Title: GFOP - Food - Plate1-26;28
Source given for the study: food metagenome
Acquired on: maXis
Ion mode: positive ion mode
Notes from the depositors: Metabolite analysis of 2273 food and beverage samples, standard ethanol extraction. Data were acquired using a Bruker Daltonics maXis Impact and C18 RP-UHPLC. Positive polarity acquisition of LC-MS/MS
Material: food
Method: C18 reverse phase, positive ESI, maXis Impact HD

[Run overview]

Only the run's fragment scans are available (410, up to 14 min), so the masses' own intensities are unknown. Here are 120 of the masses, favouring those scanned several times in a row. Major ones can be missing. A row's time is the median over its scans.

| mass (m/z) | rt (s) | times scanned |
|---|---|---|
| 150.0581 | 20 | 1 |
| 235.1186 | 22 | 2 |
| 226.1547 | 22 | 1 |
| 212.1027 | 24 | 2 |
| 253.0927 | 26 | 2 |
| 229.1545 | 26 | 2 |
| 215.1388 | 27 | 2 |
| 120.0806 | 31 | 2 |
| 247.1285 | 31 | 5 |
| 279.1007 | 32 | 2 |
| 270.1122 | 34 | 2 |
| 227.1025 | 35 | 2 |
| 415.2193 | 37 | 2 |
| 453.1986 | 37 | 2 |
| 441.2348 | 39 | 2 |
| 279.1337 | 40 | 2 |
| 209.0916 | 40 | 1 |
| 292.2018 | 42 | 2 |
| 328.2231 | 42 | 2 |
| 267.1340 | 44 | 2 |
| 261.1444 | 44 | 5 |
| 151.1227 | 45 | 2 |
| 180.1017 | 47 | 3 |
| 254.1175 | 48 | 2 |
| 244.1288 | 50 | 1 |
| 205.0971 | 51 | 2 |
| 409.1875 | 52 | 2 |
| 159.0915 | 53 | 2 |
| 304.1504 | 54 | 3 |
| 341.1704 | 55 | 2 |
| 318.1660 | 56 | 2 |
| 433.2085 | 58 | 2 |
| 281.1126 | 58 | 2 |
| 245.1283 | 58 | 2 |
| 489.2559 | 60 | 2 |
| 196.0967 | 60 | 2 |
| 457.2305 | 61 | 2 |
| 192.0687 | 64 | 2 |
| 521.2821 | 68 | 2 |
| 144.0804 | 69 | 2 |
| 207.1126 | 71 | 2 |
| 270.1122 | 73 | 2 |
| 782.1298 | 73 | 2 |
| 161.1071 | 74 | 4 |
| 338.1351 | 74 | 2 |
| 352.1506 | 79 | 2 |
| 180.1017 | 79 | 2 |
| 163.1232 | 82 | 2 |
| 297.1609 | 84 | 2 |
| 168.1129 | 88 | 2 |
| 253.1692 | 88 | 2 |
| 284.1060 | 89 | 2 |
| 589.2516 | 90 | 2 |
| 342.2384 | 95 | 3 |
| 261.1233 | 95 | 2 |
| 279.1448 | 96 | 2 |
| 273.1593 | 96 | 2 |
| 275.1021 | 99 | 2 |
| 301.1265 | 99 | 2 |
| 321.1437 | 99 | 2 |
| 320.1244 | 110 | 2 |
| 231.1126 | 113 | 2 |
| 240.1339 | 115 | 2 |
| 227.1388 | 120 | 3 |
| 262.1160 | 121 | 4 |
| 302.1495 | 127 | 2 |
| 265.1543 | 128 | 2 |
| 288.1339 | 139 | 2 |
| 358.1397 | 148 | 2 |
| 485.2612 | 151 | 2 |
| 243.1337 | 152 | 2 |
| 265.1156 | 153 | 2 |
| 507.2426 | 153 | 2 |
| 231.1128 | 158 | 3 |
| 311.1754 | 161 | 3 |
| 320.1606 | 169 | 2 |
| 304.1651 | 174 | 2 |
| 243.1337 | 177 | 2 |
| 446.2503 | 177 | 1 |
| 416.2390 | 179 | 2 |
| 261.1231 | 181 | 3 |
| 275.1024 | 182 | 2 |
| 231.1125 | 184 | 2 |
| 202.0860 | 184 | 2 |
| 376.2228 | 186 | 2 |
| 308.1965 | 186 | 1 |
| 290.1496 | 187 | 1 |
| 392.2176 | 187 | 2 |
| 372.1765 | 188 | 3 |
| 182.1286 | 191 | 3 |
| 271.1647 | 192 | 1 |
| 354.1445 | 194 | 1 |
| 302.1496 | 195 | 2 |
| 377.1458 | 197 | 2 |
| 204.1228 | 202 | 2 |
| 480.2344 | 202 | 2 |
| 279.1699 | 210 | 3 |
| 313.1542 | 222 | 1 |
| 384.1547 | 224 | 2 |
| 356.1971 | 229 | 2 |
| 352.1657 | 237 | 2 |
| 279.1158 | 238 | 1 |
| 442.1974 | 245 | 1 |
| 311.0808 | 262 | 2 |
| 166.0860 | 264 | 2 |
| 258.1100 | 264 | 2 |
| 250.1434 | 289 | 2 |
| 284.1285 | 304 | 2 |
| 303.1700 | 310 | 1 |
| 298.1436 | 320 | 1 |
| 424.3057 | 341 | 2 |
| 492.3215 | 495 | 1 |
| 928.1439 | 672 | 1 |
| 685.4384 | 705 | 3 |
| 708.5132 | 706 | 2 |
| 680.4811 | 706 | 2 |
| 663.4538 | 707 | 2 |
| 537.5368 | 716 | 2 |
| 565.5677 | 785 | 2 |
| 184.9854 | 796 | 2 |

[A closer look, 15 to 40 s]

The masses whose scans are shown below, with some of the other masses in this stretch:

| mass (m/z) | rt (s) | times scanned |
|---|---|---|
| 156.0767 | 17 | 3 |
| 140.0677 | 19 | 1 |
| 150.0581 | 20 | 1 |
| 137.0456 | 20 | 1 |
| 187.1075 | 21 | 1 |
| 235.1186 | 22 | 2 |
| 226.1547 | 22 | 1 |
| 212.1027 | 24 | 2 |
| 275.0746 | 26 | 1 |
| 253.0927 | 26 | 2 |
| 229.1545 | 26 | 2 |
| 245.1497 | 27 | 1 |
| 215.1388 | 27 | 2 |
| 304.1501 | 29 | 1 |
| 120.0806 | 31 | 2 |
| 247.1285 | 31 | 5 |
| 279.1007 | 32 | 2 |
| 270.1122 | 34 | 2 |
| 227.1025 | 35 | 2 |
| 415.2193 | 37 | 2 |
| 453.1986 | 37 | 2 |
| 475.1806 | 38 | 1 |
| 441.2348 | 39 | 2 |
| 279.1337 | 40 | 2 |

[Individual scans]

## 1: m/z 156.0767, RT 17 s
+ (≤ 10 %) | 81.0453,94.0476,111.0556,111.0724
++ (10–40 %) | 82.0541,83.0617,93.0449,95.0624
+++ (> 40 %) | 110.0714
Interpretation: Neutral formula C6H9N3O2 ([M+H]+); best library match histidine, SMILES NC(Cc1cnc[nH]1)C(=O)O. Belongs to Organic acids and derivatives / Carboxylic acids and derivatives.
Annotated peaks:
  81.0453 C4H5N2+ (piece *Cc1cnc[nH]1)
  93.0449 C5H5N2+ (CH5NO2 lost)
  110.0714 C5H8N3+ histidine immonium
  111.0556 C5H7N2O+ (CH3NO lost)

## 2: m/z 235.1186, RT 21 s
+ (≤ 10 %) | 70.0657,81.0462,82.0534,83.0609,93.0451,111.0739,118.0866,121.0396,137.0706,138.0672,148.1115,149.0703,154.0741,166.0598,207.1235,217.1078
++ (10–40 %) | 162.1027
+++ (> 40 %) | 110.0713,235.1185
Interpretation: Neutral formula C11H14N4O2 ([M+H]+); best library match Cyclo(his-pro), SMILES O=C1NC(Cc2cnc[nH]2)C(=O)N2CCCC12. Compound class: Organic acids and derivatives / Carboxylic acids and derivatives.
Annotated peaks:
  70.0657 C4H8N+ (C7H7N3O2 lost)
  83.0609 C4H7N2+ (C7H8N2O2 lost)
  93.0451 C5H5N2+ (C6H10N2O2 lost)
  110.0713 C5H8N3+ (C6H7NO2 lost)
  121.0396 C6H5N2O+ (C5H10N2O lost)
  137.0706 C7H9N2O+ (C4H6N2O lost)
  149.0703 C8H9N2O+ (C3H6N2O lost)
  162.1027 C9H12N3+ (C2H3NO2 lost)
  207.1235 C10H15N4O+ (CO lost)
  217.1078 C11H13N4O+ (H2O lost)
  235.1185 C11H15N4O2+ (precursor)

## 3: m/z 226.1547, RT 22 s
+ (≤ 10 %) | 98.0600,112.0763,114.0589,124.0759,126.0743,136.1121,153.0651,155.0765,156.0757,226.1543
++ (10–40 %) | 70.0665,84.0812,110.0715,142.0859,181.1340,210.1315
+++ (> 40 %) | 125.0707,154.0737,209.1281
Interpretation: C11H20N3O2+; most likely C11H19N3O2 as [M+H]+. No structure assigned. (p = 0.80). Likely class: Carboxylic acids and derivatives.
Annotated peaks:
  84.0812 C5H10N+ (C6H10N2O2 lost)
  98.0600 C5H8NO+ (C6H12N2O lost)
  110.0715 C5H8N3+ (C6H12O2 lost)
  112.0763 C6H10NO+ (C5H10N2O lost)
  125.0707 C6H9N2O+ (C5H11NO lost)
  142.0859 C7H12NO2+ (C4H8N2 lost)
  153.0651 C7H9N2O2+ (C4H11N lost)
  154.0737 C7H10N2O2+•
  181.1340 C10H17N2O+ (CH3NO lost)
  209.1281 C11H17N2O2+ (NH3 lost)
  226.1543 C11H20N3O2+ (precursor)

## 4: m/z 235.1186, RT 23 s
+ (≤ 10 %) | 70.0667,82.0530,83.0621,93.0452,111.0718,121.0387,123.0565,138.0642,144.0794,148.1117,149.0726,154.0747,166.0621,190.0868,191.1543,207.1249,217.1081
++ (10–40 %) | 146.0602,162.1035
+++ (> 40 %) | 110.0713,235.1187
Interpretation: The ion is C11H15N4O2+. (p = 1.00). Likely class: Carboxylic acids and derivatives.
Annotated peaks:
  93.0452 C5H5N2+ (C6H10N2O2 lost)
  110.0713 C5H8N3+ (C6H7NO2 lost)
  146.0602 C9H8NO+ (C2H7N3O lost)
  148.1117 C10H14N+ (CHN3O2 lost)
  207.1249 C10H15N4O+ (CO lost)
  217.1081 C11H13N4O+ (H2O lost)
  235.1187 C11H15N4O2+ (precursor)

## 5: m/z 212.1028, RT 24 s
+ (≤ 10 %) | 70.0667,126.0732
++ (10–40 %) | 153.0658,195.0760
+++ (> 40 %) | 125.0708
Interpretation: C9H14N3O3+; most likely C9H13N3O3 as [M+H]+. No structure assigned. (p = 0.95). Likely class: Carboxylic acids and derivatives.
Ranked candidates for C9H13N3O3 [M+H]+:
  NC(=O)CC1NC(=O)C2CCCN2C1=O (in silico) 12%
  not listed 88%
Annotated peaks:
  125.0708 C6H9N2O+ (C3H5NO2 lost)
  153.0658 C7H9N2O2+ (C2H5NO lost)
  195.0760 C9H11N2O3+ (NH3 lost)

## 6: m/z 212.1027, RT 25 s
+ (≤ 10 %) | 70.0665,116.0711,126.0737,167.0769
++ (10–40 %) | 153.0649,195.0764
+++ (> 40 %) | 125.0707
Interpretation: C9H14N3O3+; most likely C9H13N3O3 as [M+H]+. No structure assigned. (p = 0.93). Likely class: Carboxylic acids and derivatives.
Annotated peaks:
  116.0711 C5H10NO2+ (C4H4N2O lost)
  125.0707 C6H9N2O+ (C3H5NO2 lost)
  153.0649 C7H9N2O2+ (C2H5NO lost)
  195.0764 C9H11N2O3+ (NH3 lost)

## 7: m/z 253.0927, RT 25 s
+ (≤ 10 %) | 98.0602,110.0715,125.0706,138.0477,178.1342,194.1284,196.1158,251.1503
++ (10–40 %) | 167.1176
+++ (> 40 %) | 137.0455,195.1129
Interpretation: Tentatively Deoxyinosine, O=c1[nH]cnc2c1ncn2C1CC(O)C(CO)O1 or a related isomer (C10H12N4O4, [M+H]+). (p = 0.63). Likely class: Purine nucleosides.
Ranked candidates for C10H12N4O4 [M+H]+:
  Deoxyinosine, O=c1[nH]cnc2c1ncn2C1CC(O)C(CO)O1 39%
  1-[4-hydroxy-5-(hydroxymethyl)oxolan-2-yl]-7H-purin-6-one, O=c1c2[nH]cnc2ncn1C1CC(O)C(CO)O1 3%
  not listed 58%
Annotated peaks:
  98.0602 C5H8NO+ (C5H5N3O3 lost)
  110.0715 C5H8N3+ (C5H5NO4 lost)
  125.0706 C6H9N2O+ (C4H4N2O3 lost)
  137.0455 C5H5N4O+ (C5H8O3 lost)

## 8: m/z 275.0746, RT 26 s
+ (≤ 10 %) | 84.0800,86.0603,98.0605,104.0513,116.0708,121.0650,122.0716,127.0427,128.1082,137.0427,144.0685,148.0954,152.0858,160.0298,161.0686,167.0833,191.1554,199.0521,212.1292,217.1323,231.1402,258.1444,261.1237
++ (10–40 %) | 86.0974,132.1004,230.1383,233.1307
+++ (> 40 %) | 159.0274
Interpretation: Elutes with scan 7, and together they fit one molecule, C10H12N4O4, as [M+H]+ there and [M+Na]+ here. That would make the ion C10H12N4NaO4+.
Ranked candidates for C10H12N4O4 [M+Na]+:
  Deoxyinosine, O=c1[nH]cnc2c1ncn2C1CC(O)C(CO)O1 38%
  O=c1[nH]cnc2c1ncn2C1OC(CO)CC1O 3%
  not listed 59%
Annotated peaks:
  86.0603 C4H8NO+ (C6H4N3NaO3 lost)
  116.0708 C5H10NO2+ (C5H2N3NaO2 lost)
  121.0650 C8H9O+ (C2H3N4NaO3 lost)
  122.0716 C6H8N3+ (C4H4NNaO4 lost)
  159.0274 C5H4N4NaO+ (C5H8O3 lost)

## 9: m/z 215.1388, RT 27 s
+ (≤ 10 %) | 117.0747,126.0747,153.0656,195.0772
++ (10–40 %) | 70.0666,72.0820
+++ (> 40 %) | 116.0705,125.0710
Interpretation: C10H19N2O3+; most likely C10H18N2O3 as [M+H]+. No structure assigned. (p = 1.00). Likely class: Carboxylic acids and derivatives.
Annotated peaks:
  116.0705 C5H10NO2+ (C5H9NO lost)
  125.0710 C6H9N2O+ (C4H10O2 lost)
  153.0656 C7H9N2O2+

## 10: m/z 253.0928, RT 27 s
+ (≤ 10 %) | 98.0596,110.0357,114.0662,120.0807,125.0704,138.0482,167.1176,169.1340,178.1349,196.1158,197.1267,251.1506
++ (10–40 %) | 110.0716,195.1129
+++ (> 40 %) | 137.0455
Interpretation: Tentatively Deoxyinosine, O=c1[nH]cnc2c1ncn2C1CC(O)C(CO)O1 or a related isomer (C10H12N4O4, [M+H]+). (p = 0.62). Likely class: Purine nucleosides.
Ranked candidates for C10H12N4O4 [M+H]+:
  Deoxyinosine, O=c1[nH]cnc2c1ncn2C1CC(O)C(CO)O1 39%
  1-[4-hydroxy-5-(hydroxymethyl)oxolan-2-yl]-7H-purin-6-one, O=c1c2[nH]cnc2ncn1C1CC(O)C(CO)O1 3%
  not listed 58%
Annotated peaks:
  98.0596 C5H8NO+ (C5H5N3O3 lost)
  110.0716 C5H8N3+ (C5H5NO4 lost)
  120.0807 C8H10N+ (C2H3N3O4 lost)
  125.0704 C6H9N2O+ (C4H4N2O3 lost)
  137.0455 C5H5N4O+ (C5H8O3 lost)

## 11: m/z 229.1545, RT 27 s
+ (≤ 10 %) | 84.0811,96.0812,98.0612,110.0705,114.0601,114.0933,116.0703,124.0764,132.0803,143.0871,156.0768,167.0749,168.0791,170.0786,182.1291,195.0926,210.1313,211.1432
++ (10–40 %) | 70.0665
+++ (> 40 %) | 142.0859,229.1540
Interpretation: The ion is C11H21N2O3+. This scan alone may not settle the call. (p = 0.97).
Annotated peaks:
  96.0812 C6H10N+ (C5H11NO3 lost)
  116.0703 C5H10NO2+ (C6H11NO lost)
  142.0859 C7H12NO2+ (C4H9NO lost)
  229.1540 C11H21N2O3+ (precursor)

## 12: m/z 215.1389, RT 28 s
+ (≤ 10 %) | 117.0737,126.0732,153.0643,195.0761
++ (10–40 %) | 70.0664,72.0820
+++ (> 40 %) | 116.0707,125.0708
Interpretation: C10H19N2O3+; most likely C10H18N2O3 as [M+H]+. No structure assigned. (p = 1.00). Likely class: Carboxylic acids and derivatives.
Annotated peaks:
  116.0707 C5H10NO2+ (C5H9NO lost)
  125.0708 C6H9N2O+ (C4H10O2 lost)

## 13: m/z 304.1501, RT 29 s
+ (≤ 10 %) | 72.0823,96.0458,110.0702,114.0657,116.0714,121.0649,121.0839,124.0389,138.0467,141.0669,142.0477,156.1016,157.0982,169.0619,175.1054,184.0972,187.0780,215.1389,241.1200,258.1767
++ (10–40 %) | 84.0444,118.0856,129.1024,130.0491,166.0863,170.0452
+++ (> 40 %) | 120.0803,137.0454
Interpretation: Best ion formula, uncertain: C12H22N3O6+. (p = 0.52).
Ranked candidates for C12H21N3O6 [M+H]+:
  gamma-Glu-Val-Gly, CC(C)C(NC(=O)CCC(N)C(=O)O)C(=O)NCC(=O)O 15%
  not listed 85%
Annotated peaks:
  84.0444 C4H6NO+
  116.0714 C5H10NO2+ (C7H12N2O4 lost)
  118.0856 C5H12NO2+ (C7H10N2O4 lost)
  120.0803 C8H10N+ (C4H12N2O6 lost)
  129.1024 C6H13N2O+ (C6H9NO5 lost)
  130.0491 C5H8NO3+ (C7H14N2O3 lost)
  137.0454 C4H9O5+ (C8H13N3O lost)
  156.1016 C8H14NO2+ (C4H8N2O4 lost)
  166.0863 C9H12NO2+ (C3H10N2O4 lost)
  170.0452 C7H8NO4+ (C5H14N2O2 lost)
  184.0972 C9H14NO3+ (C3H8N2O3 lost)
  215.1389 C10H19N2O3+ (C2H3NO3 lost)

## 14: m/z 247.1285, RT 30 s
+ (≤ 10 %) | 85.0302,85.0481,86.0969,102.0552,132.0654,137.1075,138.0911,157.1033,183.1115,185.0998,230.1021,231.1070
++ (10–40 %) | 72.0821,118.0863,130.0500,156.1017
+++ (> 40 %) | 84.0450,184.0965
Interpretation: [M+H]+ of C10H18N2O5; best candidate, uncertain: gamma-glutamylvaline, CC(C)C(NC(=O)CCC(N)C(=O)O)C(=O)O. (p = 0.56). Likely class: Carboxylic acids and derivatives.
Ranked candidates for C10H18N2O5 [M+H]+:
  gamma-glutamylvaline, CC(C)C(NC(=O)CCC(N)C(=O)O)C(=O)O 56%
  2-amino-5-[[(1S)-1-carboxybutyl]amino]-5-oxopentanoic acid, CCCC(NC(=O)CCC(N)C(=O)O)C(=O)O 4%
  H-glu-val-oh, CC(C)C(NC(=O)C(N)CCC(=O)O)C(=O)O 3%
  not listed 37%
Annotated peaks:
  84.0450 C4H6NO+ (C6H13NO4 lost)
  102.0552 C4H8NO2+ (C6H11NO3 lost)
  118.0863 C5H12NO2+ (C5H7NO3 lost)
  130.0500 C5H8NO3+ (C5H11NO2 lost)
  132.0654 C5H10NO3+ (C5H9NO2 lost)
  137.1075 C8H13N2+ (C2H6O5 lost)
  138.0911 C8H12NO+ (C2H7NO4 lost)
  156.1017 C8H14NO2+ (C2H5NO3 lost)
  184.0965 C9H14NO3+ (CH5NO2 lost)
  230.1021 C10H16NO5+ (NH3 lost)

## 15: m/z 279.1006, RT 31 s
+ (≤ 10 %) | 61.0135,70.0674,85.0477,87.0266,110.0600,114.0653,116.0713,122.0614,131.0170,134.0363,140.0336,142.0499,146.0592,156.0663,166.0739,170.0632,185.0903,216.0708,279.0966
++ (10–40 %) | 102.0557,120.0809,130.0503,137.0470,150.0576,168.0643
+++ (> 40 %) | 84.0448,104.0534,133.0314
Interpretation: C10H18N2O5S, [M+H]+: gamma-Glutamylmethionine or an isomer (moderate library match). C(=O)(O)C(CCSC)N=C(O)CCC(N)C(=O)O. Class: Organic acids and derivatives / Carboxylic acids and derivatives.
Annotated peaks:
  84.0448 C4H6NO+ (C6H13NO4S lost)
  87.0266 C4H7S+ (C6H12N2O5 lost)
  102.0557 C4H8NO2+ (C6H11NO3S lost)
  104.0534 C4H10NS+ (C6H9NO5 lost)
  130.0503 C5H8NO3+ (C5H11NO2S lost)
  131.0170 C5H7O2S+ (C5H12N2O3 lost)
  133.0314 C5H9O2S+ (C5H10N2O3 lost)
  150.0576 C5H12NO2S+ (C5H7NO3 lost)
  170.0632 C8H12NOS+ (C2H7NO4 lost)

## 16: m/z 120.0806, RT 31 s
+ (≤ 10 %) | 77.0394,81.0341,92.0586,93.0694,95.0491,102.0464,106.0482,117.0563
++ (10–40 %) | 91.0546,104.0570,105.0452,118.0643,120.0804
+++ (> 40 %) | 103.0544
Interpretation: The ion is C8H10N+. May be an in-source fragment. (p = 1.00).
Annotated peaks:
  77.0394 C6H5+ (C2H5N lost)
  91.0546 C7H7+ (CH3N lost)
  103.0544 C8H7+ (NH3 lost)
  120.0804 C8H10N+ (precursor)

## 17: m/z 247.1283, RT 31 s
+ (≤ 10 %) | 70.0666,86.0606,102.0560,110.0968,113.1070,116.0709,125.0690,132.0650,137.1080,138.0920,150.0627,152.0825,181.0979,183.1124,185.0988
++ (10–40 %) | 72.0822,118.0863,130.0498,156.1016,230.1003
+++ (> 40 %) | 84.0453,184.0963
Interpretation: [M+H]+ of C10H18N2O5; best candidate, uncertain: gamma-glutamylvaline, CC(C)C(NC(=O)CCC(N)C(=O)O)C(=O)O. (p = 0.54). Likely class: Carboxylic acids and derivatives.
Ranked candidates for C10H18N2O5 [M+H]+:
  gamma-glutamylvaline, CC(C)C(NC(=O)CCC(N)C(=O)O)C(=O)O 54%
  2-amino-5-[[(1S)-1-carboxybutyl]amino]-5-oxopentanoic acid, CCCC(NC(=O)CCC(N)C(=O)O)C(=O)O 4%
  H-glu-val-oh, CC(C)C(NC(=O)C(N)CCC(=O)O)C(=O)O 3%
  not listed 39%
Annotated peaks:
  84.0453 C4H6NO+ (C6H13NO4 lost)
  116.0709 C5H10NO2+ (C5H9NO3 lost)
  118.0863 C5H12NO2+ (C5H7NO3 lost)
  130.0498 C5H8NO3+ (C5H11NO2 lost)
  132.0650 C5H10NO3+ (C5H9NO2 lost)
  137.1080 C8H13N2+ (C2H6O5 lost)
  138.0920 C8H12NO+ (C2H7NO4 lost)
  156.1016 C8H14NO2+ (C2H5NO3 lost)
  181.0979 C9H13N2O2+
  184.0963 C9H14NO3+ (CH5NO2 lost)

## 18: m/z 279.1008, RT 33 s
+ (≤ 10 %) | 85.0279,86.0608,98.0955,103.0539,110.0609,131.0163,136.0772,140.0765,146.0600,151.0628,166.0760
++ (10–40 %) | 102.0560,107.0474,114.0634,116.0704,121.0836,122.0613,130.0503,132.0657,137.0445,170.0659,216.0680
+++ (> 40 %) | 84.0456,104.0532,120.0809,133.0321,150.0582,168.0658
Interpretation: [M+H]+ of C10H18N2O5S, probably gamma-Glutamylmethionine, CSCCC(NC(=O)CCC(N)C(=O)O)C(=O)O. (p = 0.74). Likely class: Carboxylic acids and derivatives.
Ranked candidates for C10H18N2O5S [M+H]+:
  gamma-Glutamylmethionine, CSCCC(NC(=O)CCC(N)C(=O)O)C(=O)O 74%
  not listed 26%
Annotated peaks:
  85.0279 C4H5O2+ (C6H14N2O3S lost)
  86.0608 C4H8NO+ (C6H11NO4S lost)
  98.0955 C6H12N+ (C4H7NO5S lost)
  103.0539 C8H7+
  104.0532 C4H10NS+ (C6H9NO5 lost)
  110.0609 C6H8NO+ (C4H11NO4S lost)
  116.0704 C5H10NO2+ (C5H9NO3S lost)
  120.0809 C8H10N+
  130.0503 C5H8NO3+ (piece *C(=O)CCC(N)C(=O)O)
  131.0163 C5H7O2S+ (C5H12N2O3 lost)
  132.0657 C5H10NO3+ (piece *C(=O)CCC(N)C(=O)O)
  133.0321 C5H9O2S+ (piece *C(CCSC)C(=O)O)
  137.0445 C4H9O5+ (C6H10N2S lost)
  146.0600 C9H8NO+
  150.0582 C5H12NO2S+ (piece *NC(CCSC)C(=O)O)
  168.0658 C8H10NO3+
  216.0680 C9H14NO3S+ (CH5NO2 lost)

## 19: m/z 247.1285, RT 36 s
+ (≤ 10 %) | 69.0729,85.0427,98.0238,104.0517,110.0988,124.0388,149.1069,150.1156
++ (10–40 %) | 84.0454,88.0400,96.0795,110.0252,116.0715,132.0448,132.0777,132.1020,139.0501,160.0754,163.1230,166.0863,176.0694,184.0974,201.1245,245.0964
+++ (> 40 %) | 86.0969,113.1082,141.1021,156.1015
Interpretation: C10H19N2O5+; most likely C10H18N2O5 as [M+H]+. No structure assigned. (p = 0.86). Likely class: Carboxylic acids and derivatives. This scan alone may not settle the call.
Ranked candidates for C10H18N2O5 [M+H]+:
  aspartylleucine, CC(C)CC(NC(=O)C(N)CC(=O)O)C(=O)O 18%
  Asp-Ile, CCC(C)C(NC(=O)C(N)CC(=O)O)C(=O)O 7%
  Leu-Asp, CC(C)CC(N)C(=O)NC(CC(=O)O)C(=O)O 4%
  beta-Aspartylleucine, CC(C)CC(NC(=O)CC(N)C(=O)O)C(=O)O 4%
  2-[(2-amino-3-carboxypropanoyl)amino]hexanoic acid, CCCCC(NC(=O)C(N)CC(=O)O)C(=O)O 4%
  not listed 63%
Annotated peaks:
  86.0969 C5H12N+ (C5H7NO5 lost)
  88.0400 C3H6NO2+ (C7H13NO3 lost)
  98.0238 C4H4NO2+ (C6H15NO3 lost)
  113.1082 C6H13N2+ (C4H6O5 lost)
  116.0715 C5H10NO2+ (C5H9NO3 lost)
  124.0388 C6H6NO2+
  132.0448 C8H6NO+
  132.1020 C6H14NO2+ (C4H5NO3 lost)
  141.1021 C7H13N2O+ (C3H6O4 lost)
  149.1069 C9H13N2+
  156.1015 C8H14NO2+ (C2H5NO3 lost)
  166.0863 C9H12NO2+
  184.0974 C9H14NO3+ (CH5NO2 lost)

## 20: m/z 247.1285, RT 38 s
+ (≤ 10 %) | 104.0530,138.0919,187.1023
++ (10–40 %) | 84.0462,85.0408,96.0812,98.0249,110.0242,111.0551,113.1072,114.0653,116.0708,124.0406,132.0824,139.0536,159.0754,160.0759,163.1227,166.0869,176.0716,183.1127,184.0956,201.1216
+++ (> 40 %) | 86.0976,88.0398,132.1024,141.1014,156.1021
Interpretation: C10H19N2O5+; most likely C10H18N2O5 as [M+H]+. No structure assigned. (p = 0.86). Likely class: Carboxylic acids and derivatives. This scan alone may not settle the call.
Ranked candidates for C10H18N2O5 [M+H]+:
  aspartylleucine, CC(C)CC(NC(=O)C(N)CC(=O)O)C(=O)O 18%
  Asp-Ile, CCC(C)C(NC(=O)C(N)CC(=O)O)C(=O)O 7%
  Leu-Asp, CC(C)CC(N)C(=O)NC(CC(=O)O)C(=O)O 4%
  beta-Aspartylleucine, CC(C)CC(NC(=O)CC(N)C(=O)O)C(=O)O 4%
  2-[(2-amino-3-carboxypropanoyl)amino]hexanoic acid, CCCCC(NC(=O)C(N)CC(=O)O)C(=O)O 4%
  not listed 63%
Annotated peaks:
  88.0398 C3H6NO2+ (C7H13NO3 lost)
  96.0812 C6H10N+ (C4H9NO5 lost)
  110.0242 C5H4NO2+
  111.0551 C5H7N2O+ (C5H12O4 lost)
  113.1072 C6H13N2+ (C4H6O5 lost)
  116.0708 C5H10NO2+ (C5H9NO3 lost)
  132.1024 C6H14NO2+ (C4H5NO3 lost)
  138.0919 C8H12NO+ (C2H7NO4 lost)
  141.1014 C7H13N2O+ (C3H6O4 lost)
  156.1021 C8H14NO2+ (C2H5NO3 lost)
  166.0869 C9H12NO2+
  183.1127 C9H15N2O2+ (CH2O2 + H2O lost)

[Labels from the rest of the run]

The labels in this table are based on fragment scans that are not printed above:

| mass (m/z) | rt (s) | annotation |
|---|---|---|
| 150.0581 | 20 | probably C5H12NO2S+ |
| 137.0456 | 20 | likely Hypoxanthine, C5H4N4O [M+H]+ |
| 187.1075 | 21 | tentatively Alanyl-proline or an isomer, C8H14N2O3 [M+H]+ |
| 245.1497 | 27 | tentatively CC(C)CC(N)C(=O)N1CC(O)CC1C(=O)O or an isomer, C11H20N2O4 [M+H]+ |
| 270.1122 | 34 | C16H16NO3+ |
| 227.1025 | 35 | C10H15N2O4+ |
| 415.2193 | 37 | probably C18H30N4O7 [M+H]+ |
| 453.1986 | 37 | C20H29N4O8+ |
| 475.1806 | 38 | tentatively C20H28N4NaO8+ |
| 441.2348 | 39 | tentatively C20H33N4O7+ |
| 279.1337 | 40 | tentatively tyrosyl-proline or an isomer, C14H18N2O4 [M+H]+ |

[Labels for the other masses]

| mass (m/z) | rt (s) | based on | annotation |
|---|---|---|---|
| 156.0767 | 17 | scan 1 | putatively histidine, C6H9N3O2 [M+H]+ |
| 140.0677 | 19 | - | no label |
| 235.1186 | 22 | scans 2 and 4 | putatively Cyclo(his-pro), C11H14N4O2 [M+H]+ |
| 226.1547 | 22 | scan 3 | probably C11H19N3O2 [M+H]+ |
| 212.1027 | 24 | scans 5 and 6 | probably C9H13N3O3 [M+H]+ |
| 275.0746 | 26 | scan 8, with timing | probably [M+Na]+ of the molecule that gives 253.0927 (tentatively Deoxyinosine or an isomer) |
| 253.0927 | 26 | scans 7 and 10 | tentatively Deoxyinosine or an isomer, C10H12N4O4 [M+H]+ |
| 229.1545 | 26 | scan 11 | probably C11H21N2O3+ |
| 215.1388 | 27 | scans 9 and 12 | probably C10H18N2O3 [M+H]+ |
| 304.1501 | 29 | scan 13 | tentatively C12H22N3O6+ |
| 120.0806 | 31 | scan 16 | C8H10N+ |
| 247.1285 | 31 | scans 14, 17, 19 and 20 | tentatively gamma-glutamylvaline, C10H18N2O5 [M+H]+ |
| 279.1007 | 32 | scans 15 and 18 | likely gamma-Glutamylmethionine, C10H18N2O5S [M+H]+ |

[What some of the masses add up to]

- At 26 s, 2 masses probably come from one molecule, tentatively Deoxyinosine or an isomer (C10H12N4O4): 253.0927 [M+H]+ and 275.0746 [M+Na]+.